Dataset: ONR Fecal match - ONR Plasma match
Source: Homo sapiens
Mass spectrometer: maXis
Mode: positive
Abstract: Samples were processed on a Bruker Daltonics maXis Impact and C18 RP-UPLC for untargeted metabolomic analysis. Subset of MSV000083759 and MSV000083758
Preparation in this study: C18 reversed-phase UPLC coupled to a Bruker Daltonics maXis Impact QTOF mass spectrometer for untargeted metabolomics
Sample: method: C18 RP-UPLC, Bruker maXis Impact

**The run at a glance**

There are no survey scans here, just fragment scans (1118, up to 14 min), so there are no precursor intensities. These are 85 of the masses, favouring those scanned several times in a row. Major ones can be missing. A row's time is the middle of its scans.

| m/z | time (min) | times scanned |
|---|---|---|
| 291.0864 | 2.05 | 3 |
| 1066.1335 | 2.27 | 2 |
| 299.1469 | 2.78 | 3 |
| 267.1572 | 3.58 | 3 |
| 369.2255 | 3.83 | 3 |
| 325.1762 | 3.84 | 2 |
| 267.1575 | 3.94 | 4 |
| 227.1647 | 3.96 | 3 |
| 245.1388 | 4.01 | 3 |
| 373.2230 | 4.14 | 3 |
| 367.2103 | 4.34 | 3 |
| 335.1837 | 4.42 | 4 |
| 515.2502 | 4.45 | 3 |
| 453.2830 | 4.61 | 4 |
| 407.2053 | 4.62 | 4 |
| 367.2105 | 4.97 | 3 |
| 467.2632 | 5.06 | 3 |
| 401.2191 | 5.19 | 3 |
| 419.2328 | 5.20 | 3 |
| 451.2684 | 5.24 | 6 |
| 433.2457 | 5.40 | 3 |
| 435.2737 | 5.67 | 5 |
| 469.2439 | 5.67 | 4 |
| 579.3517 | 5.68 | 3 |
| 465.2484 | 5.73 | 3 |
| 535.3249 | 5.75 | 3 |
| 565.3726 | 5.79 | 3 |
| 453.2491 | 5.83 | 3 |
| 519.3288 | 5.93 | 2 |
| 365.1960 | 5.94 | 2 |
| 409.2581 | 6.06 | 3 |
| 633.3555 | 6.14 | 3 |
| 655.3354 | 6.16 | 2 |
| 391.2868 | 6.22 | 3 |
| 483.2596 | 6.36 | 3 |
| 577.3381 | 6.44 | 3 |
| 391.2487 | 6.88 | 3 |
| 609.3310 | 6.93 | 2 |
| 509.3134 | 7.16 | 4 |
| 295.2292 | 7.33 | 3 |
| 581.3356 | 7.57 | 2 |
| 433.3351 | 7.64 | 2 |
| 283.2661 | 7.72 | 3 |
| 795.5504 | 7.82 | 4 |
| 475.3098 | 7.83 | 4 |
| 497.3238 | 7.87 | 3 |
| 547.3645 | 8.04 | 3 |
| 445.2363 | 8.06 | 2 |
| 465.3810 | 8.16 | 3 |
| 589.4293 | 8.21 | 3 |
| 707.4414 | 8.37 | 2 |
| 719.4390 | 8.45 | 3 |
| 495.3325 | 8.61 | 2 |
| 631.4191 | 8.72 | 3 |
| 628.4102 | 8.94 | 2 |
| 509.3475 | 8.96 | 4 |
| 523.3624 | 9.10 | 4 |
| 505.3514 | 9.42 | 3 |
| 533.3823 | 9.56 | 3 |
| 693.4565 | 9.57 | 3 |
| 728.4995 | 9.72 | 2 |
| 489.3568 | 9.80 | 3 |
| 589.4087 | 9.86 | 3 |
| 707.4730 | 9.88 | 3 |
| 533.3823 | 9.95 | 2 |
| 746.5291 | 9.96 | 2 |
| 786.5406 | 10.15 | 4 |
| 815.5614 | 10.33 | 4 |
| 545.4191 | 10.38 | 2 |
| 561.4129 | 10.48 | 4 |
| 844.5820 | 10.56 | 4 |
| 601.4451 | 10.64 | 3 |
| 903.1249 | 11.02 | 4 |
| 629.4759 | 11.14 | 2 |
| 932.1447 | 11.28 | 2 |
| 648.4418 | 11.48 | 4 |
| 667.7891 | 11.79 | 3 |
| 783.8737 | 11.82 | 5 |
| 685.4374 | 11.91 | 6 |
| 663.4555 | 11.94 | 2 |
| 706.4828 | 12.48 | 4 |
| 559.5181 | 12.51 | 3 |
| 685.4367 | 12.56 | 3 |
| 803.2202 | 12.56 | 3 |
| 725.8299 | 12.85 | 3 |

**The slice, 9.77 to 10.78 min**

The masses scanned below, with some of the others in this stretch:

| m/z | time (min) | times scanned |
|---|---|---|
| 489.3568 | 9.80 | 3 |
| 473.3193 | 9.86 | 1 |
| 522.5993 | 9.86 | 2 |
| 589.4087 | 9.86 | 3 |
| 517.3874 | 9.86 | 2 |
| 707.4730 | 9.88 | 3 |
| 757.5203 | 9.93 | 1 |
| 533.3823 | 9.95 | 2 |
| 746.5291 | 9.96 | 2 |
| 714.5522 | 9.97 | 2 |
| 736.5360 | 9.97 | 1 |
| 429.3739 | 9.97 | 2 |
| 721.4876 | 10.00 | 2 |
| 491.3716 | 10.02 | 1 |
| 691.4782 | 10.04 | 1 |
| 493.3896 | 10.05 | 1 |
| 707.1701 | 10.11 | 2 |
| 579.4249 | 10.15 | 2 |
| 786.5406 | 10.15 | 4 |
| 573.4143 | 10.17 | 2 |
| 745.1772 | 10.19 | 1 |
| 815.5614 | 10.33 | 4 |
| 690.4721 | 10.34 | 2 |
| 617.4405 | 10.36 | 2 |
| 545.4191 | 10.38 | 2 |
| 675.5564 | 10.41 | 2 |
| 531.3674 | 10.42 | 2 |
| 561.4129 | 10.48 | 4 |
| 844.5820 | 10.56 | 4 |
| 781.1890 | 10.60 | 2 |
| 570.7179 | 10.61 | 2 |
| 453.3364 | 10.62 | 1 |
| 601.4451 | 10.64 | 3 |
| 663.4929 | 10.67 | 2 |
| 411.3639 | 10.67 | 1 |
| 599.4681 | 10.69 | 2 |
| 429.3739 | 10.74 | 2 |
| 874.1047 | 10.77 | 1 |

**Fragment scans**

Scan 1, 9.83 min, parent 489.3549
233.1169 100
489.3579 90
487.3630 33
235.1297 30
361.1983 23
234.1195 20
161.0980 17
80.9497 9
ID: C28H50NaO5+; most likely C28H50O5 as [M+Na]+. No structure assigned. (p = 0.96).
Peak assignments: 161.0980 = C11H13O+ | 235.1297 = C12H20NaO3+ | 361.1983 = C19H30NaO5+ | 489.3579 = C28H50NaO5+ precursor

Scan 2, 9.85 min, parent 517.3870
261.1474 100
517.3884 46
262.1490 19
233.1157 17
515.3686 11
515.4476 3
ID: C30H54NaO5+; most likely C30H54O5 as [M+Na]+. No structure assigned. (p = 0.96).
Peak assignments: 233.1157 = C12H18NaO3+ | 517.3884 = C30H54NaO5+ precursor

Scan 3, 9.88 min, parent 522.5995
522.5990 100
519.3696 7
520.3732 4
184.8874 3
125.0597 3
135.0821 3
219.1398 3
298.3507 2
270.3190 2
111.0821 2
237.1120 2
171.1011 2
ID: Tentative composition C36H76N+.

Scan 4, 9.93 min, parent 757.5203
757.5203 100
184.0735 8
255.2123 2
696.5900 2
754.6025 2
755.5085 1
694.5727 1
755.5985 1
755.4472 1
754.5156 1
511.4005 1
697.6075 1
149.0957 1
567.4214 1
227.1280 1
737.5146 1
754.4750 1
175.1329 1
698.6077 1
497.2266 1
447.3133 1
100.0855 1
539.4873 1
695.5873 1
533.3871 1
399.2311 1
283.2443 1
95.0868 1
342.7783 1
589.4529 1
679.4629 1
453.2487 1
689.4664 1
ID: Precursor loses HF to 737.5146. By mass alone: 95.0868 C7H11+. Formula: undetermined. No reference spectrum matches.

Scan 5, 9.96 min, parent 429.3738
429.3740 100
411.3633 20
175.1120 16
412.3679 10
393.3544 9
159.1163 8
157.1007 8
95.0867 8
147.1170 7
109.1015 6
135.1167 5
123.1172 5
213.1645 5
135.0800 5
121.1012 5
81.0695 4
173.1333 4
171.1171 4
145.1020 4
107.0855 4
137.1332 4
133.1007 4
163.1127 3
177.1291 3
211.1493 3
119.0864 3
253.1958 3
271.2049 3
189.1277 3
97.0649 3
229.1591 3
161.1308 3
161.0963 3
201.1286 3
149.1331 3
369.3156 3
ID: [M+H]+ of C29H48O2; a weak lead is CCC(CCC(C)C1CCC2C3C(=O)C=C4CC(O)CCC4(C)C3CCC12C)C(C)C or something close to it. (p = 0.50). Likely class: Steroids and steroid derivatives.
Peak assignments: 81.0695 = C6H9+ | 95.0867 = C7H11+ | 97.0649 = C6H9O+ | 107.0855 = C8H11+ | 109.1015 = C8H13+ | 119.0864 = C9H11+ | 121.1012 = C9H13+ | 123.1172 = C9H15+ | 133.1007 = C10H13+ | 135.0800 = C9H11O+ | 135.1167 = C10H15+ | 137.1332 = C10H17+ | 145.1020 = C11H13+ | 147.1170 = C11H15+ | 149.1331 = C11H17+ | 157.1007 = C12H13+ | 159.1163 = C12H15+ | 161.0963 = C11H13O+ | 163.1127 = C11H15O+ | 171.1171 = C13H15+ | 173.1333 = C13H17+ | 175.1120 = C12H15O+ | 177.1291 = C12H17O+ | 189.1277 = C13H17O+ | 201.1286 = C14H17O+ | 211.1493 = C16H19+ | 213.1645 = C16H21+ | 229.1591 = C16H21O+ | 271.2049 = C19H27O+ | 369.3156 = C26H41O+ loss of C3H8O | 393.3544 = C29H45+ loss of 2 H2O | 411.3633 = C29H47O+ loss of H2O | 429.3740 = C29H49O2+ precursor
Chance of each structure for C29H48O2 [M+H]+: CCC(CCC(C)C1CCC2C3C(=O)C=C4CC(O)CCC4(C)C3CCC12C)C(C)C, p=24% | 6alpha-hydroxystigmast-4-en-3-one, CCC(CCC(C)C1CCC2C3CC(O)C4=CC(=O)CCC4(C)C3CCC12C)C(C)C, p=10% | CCC(CCC(C)C1CCC2C3C(C=O)=C4CC(O)CCC4(C)C3CCC12C)C(C)C, p=5% | other, p=61%

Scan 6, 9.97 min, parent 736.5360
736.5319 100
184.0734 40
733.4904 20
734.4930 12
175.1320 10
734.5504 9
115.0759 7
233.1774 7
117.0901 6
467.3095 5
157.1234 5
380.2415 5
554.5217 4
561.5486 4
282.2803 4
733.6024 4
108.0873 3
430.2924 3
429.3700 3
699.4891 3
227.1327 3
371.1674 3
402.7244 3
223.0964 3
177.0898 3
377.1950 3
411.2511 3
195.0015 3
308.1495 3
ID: ether phosphatidylcholine; PC O-34:6; C42H74NO7P; [M+H]+. Only the total of carbons and double bonds is known.
Peak assignments: 115.0759 = C6H11O2+ | 117.0901 = C6H13O2+ | 157.1234 = C9H17O2+ | 184.0734 = C5H15NO4P+ | 223.0964 = C12H15O4+ | 233.1774 = C12H25O4+ | 282.2803 = C18H36NO+ | 411.2511 = C19H40O7P+ | 736.5319 = C42H75NO7P+ precursor

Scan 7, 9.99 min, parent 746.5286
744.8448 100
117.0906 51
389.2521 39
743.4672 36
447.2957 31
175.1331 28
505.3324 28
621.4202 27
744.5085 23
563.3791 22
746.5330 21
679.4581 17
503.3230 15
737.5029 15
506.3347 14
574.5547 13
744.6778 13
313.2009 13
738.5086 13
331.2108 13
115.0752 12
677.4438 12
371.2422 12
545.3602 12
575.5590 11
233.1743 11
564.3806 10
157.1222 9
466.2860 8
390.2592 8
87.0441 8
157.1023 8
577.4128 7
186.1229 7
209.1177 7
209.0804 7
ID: By mass alone: 157.1023 C12H13+, 87.0441 C4H7O2+. Formula: undetermined. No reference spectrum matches.

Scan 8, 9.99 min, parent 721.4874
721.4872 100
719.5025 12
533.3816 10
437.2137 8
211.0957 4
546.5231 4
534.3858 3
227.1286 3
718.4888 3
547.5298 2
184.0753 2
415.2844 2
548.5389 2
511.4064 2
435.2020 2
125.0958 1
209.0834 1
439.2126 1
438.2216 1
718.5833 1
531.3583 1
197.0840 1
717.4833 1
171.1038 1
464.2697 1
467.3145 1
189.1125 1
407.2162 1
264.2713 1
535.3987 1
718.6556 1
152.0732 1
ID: Tentative composition C39H70NaO10+. A better scan would help confirm this. (p = 0.84).
Peak assignments: 171.1038 = C9H15O3+ | 189.1125 = C9H17O4+ | 209.0834 = C11H13O4+ | 227.1286 = C12H19O4+ | 415.2844 = C24H40NaO4+ | 435.2020 = C21H32NaO8+ | 437.2137 = C21H34NaO8+ | 531.3583 = C28H51O9+ | 721.4872 = C39H70NaO10+ precursor

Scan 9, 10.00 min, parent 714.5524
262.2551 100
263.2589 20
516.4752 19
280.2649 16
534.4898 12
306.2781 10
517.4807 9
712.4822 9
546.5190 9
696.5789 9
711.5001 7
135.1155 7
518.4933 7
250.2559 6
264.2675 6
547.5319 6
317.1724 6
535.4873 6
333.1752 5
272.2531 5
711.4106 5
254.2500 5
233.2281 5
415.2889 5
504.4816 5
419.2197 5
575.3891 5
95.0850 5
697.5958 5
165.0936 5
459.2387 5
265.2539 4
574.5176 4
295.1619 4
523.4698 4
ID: C40H76NO9+; most likely C40H75NO9 as [M+H]+. No structure assigned. (p = 0.93). Likely class: Sphingolipids.
Peak assignments: 95.0850 = C7H11+ | 233.2281 = C17H29+ | 250.2559 = C17H32N+ | 254.2500 = C16H32NO+ | 262.2551 = C18H32N+ | 264.2675 = C18H34N+ | 265.2539 = C18H33O+ | 280.2649 = C18H34NO+ | 306.2781 = C20H36NO+ | 504.4816 = C33H62NO2+ | 518.4933 = C34H64NO2+ | 523.4698 = C33H63O4+ | 534.4898 = C34H64NO3+ | 535.4873 = C38H63O+

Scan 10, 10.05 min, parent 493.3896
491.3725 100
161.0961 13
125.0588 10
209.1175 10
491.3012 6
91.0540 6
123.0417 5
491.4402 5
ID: Ranked ion formulas (unconfirmed): C28H54NaO5+, score 0.10. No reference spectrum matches.

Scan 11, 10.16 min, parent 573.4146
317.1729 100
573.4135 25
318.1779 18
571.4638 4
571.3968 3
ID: C33H58NaO6+; most likely C33H58O6 as [M+Na]+. No structure assigned. (p = 0.90).
Peak assignments: 317.1729 = C17H26NaO4+ | 573.4135 = C33H58NaO6+ precursor

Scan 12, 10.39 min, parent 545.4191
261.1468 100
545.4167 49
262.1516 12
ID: Tentative composition C32H58NaO5+. (p = 0.80).
Peak assignments: 261.1468 = C14H22NaO3+ | 545.4167 = C32H58NaO5+ precursor

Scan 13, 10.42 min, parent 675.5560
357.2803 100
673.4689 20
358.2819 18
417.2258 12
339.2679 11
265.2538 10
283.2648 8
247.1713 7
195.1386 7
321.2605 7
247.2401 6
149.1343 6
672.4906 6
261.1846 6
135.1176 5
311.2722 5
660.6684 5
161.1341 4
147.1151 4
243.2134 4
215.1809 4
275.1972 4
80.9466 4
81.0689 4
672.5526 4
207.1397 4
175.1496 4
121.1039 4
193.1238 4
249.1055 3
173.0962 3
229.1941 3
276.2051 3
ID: C42H75O6+; most likely C42H74O6 as [M+H]+. No structure assigned. (p = 0.85). Likely class: Steroids and steroid derivatives.
Peak assignments: 135.1176 = C10H15+ | 149.1343 = C11H17+ | 161.1341 = C12H17+ | 195.1386 = C12H19O2+ | 215.1809 = C16H23+ | 243.2134 = C18H27+ | 247.1713 = C16H23O2+ | 261.1846 = C17H25O2+ | 265.2538 = C18H33O+ | 283.2648 = C18H35O2+ | 311.2722 = C23H35+ | 321.2605 = C24H33+ | 339.2679 = C24H35O+ | 357.2803 = C24H37O2+
Chance of each structure for C42H74O6 [M+H]+: CCCCCCC(O)CCCCCCCCCCC(=O)OC1CCC2(C)C(CCC3C2CC(O)C2(C)C(C(C)CCC(=O)O)CCC32)C1 (in silico), p=8% | CCCCCCC(O)CCCCCCCCCCC(=O)OC1CCC2(C)C(C1)CC(O)C1C2CCC2(C)C(C(C)CCC(=O)O)CCC12 (in silico), p=6% | other, p=86%

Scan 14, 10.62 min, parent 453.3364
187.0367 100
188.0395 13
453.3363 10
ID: Tentative composition C28H46NaO3+. (p = 0.58).
Peak assignments: 187.0367 = C9H8NaO3+ | 453.3363 = C28H46NaO3+ precursor
Chance of each structure for C28H46O3 [M+Na]+: Cc1c(O)cc2c(c1C=O)OC(C)(CCCC(C)CCCC(C)CCCC(C)C)CC2, p=11% | Cc1cc(O)c(C=O)c2c1OC(C)(CCCC(C)CCCC(C)CCCC(C)C)CC2, p=10% | CC(=O)c1c(O)ccc2c1OC(C)(CCCC(C)CCCC(C)CCCC(C)C)CC2, p=6% | CC(=O)c1cc2c(cc1O)OC(C)(CCCC(C)CCCC(C)CCCC(C)C)CC2, p=4% | other, p=69%

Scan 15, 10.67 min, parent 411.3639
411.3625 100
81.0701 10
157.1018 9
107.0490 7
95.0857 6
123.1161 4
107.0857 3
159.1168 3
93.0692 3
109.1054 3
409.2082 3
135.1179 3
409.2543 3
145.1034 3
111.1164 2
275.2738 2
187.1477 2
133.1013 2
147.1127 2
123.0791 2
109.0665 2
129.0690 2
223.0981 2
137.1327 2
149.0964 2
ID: Tentative composition C29H47O+. (p = 0.75). Likely class: Steroids and steroid derivatives.
Peak assignments: 81.0701 = C6H9+ | 93.0692 = C7H9+ | 95.0857 = C7H11+ | 107.0490 = C7H7O+ | 107.0857 = C8H11+ | 109.0665 = C7H9O+ | 111.1164 = C8H15+ | 123.1161 = C9H15+ | 129.0690 = C10H9+ | 133.1013 = C10H13+ | 135.1179 = C10H15+ | 137.1327 = C10H17+ | 149.0964 = C10H13O+ | 157.1018 = C12H13+ | 159.1168 = C12H15+ | 187.1477 = C14H19+ | 275.2738 = C20H35+ | 411.3625 = C29H47O+ precursor

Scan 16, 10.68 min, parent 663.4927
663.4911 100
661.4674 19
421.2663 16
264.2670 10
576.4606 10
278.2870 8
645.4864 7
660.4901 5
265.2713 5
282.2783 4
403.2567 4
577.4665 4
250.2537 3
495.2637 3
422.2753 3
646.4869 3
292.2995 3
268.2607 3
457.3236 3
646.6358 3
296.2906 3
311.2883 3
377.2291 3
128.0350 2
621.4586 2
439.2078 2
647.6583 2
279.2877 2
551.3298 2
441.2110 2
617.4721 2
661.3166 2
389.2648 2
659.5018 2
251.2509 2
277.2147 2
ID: C36H68N2NaO7+; most likely C36H68N2O7 as [M+Na]+. No structure assigned. (p = 0.74). Likely class: Carboxylic acids and derivatives. A better scan would help confirm this.
Peak assignments: 128.0350 = C5H6NO3+ | 251.2509 = C16H31N2+ | 264.2670 = C16H35NNa+ | 278.2870 = C19H36N+ | 282.2783 = C18H36NO+ | 403.2567 = C21H36N2NaO4+ | 421.2663 = C21H38N2NaO5+ | 457.3236 = C22H46N2NaO6+ | 645.4864 = C36H66N2NaO6+ loss of H2O | 663.4911 = C36H68N2NaO7+ precursor
Chance of each structure for C36H68N2O7 [M+Na]+: CC(C)CCCCCCCCCCCC(=O)OC(CCCCCCCCCCC(C)C)CC(=O)NCC(=O)NC(CO)C(=O)O, p=13% | Topostin D (D640), CCCCCCCCCCCCCC(CC(=O)NCC(=O)NC(CO)C(=O)O)OC(=O)CCCCCCCCCCCC(C)C, p=8% | NAGlySer 15:0/16:0, CCCCCCCCCCCCCCC(=O)OC(CCCCCCCC)CCCCCCC(=O)NCC(=O)NC(CO)C(=O)O, p=4% | other, p=75%

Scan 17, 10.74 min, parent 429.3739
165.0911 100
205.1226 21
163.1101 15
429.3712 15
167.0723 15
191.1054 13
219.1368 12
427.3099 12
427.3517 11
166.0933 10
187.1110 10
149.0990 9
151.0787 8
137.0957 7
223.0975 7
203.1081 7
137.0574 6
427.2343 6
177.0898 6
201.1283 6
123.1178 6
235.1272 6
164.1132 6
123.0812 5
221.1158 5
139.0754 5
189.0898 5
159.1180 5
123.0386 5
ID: Tentative composition C29H49O2+. A better scan would help confirm this. (p = 0.89).
Peak assignments: 123.0812 = C8H11O+ | 123.1178 = C9H15+ | 137.0957 = C9H13O+ | 139.0754 = C8H11O2+ | 159.1180 = C12H15+ | 165.0911 = C10H13O2+ | 187.1110 = C13H15O+ | 201.1283 = C14H17O+ | 203.1081 = C13H15O2+ | 205.1226 = C13H17O2+ | 429.3712 = C29H49O2+ precursor

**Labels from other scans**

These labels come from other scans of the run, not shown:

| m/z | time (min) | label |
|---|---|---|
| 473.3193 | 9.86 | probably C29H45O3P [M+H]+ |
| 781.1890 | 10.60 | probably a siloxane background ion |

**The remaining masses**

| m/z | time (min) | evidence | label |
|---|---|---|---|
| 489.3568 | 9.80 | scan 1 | probably C28H50O5 [M+Na]+ |
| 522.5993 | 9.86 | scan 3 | tentatively C36H76N+ |
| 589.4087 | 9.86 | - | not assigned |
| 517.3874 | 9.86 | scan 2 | probably C30H54O5 [M+Na]+ |
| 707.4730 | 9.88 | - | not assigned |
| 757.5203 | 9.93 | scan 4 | not assigned |
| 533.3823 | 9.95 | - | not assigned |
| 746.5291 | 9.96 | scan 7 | not assigned |
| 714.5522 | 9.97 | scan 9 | probably C40H75NO9 [M+H]+ |
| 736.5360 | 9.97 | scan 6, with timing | PC O-34:6, C42H74NO7P [M+H]+, though it may just be [M+Na]+ of the molecule that gives 714.5522 (C40H75NO9) |
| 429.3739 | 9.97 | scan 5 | tentatively CCC(CCC(C)C1CCC2C3C(=O)C=C4CC(O)CCC4(C)C3CCC12C)C(C)C or an isomer, C29H48O2 [M+H]+ |
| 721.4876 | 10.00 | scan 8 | tentatively C39H70NaO10+ |
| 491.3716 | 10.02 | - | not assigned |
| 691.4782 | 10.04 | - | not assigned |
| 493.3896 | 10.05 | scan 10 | not assigned |
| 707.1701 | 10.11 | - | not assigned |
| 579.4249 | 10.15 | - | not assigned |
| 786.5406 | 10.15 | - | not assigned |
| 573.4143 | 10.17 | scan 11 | probably C33H58O6 [M+Na]+ |
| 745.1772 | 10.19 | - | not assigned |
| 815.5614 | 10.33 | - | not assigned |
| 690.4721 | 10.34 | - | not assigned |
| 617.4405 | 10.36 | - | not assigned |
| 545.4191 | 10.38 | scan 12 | tentatively C32H58NaO5+ |
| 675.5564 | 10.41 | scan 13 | probably C42H74O6 [M+H]+ |
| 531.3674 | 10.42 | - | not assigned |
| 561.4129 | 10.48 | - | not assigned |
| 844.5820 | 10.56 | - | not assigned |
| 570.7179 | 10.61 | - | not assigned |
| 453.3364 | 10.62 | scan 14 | tentatively C28H46NaO3+ |
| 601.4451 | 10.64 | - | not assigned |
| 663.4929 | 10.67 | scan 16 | probably C36H68N2O7 [M+Na]+ |
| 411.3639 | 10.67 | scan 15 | tentatively C29H47O+ |
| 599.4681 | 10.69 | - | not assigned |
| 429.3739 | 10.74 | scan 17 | tentatively C29H49O2+ |
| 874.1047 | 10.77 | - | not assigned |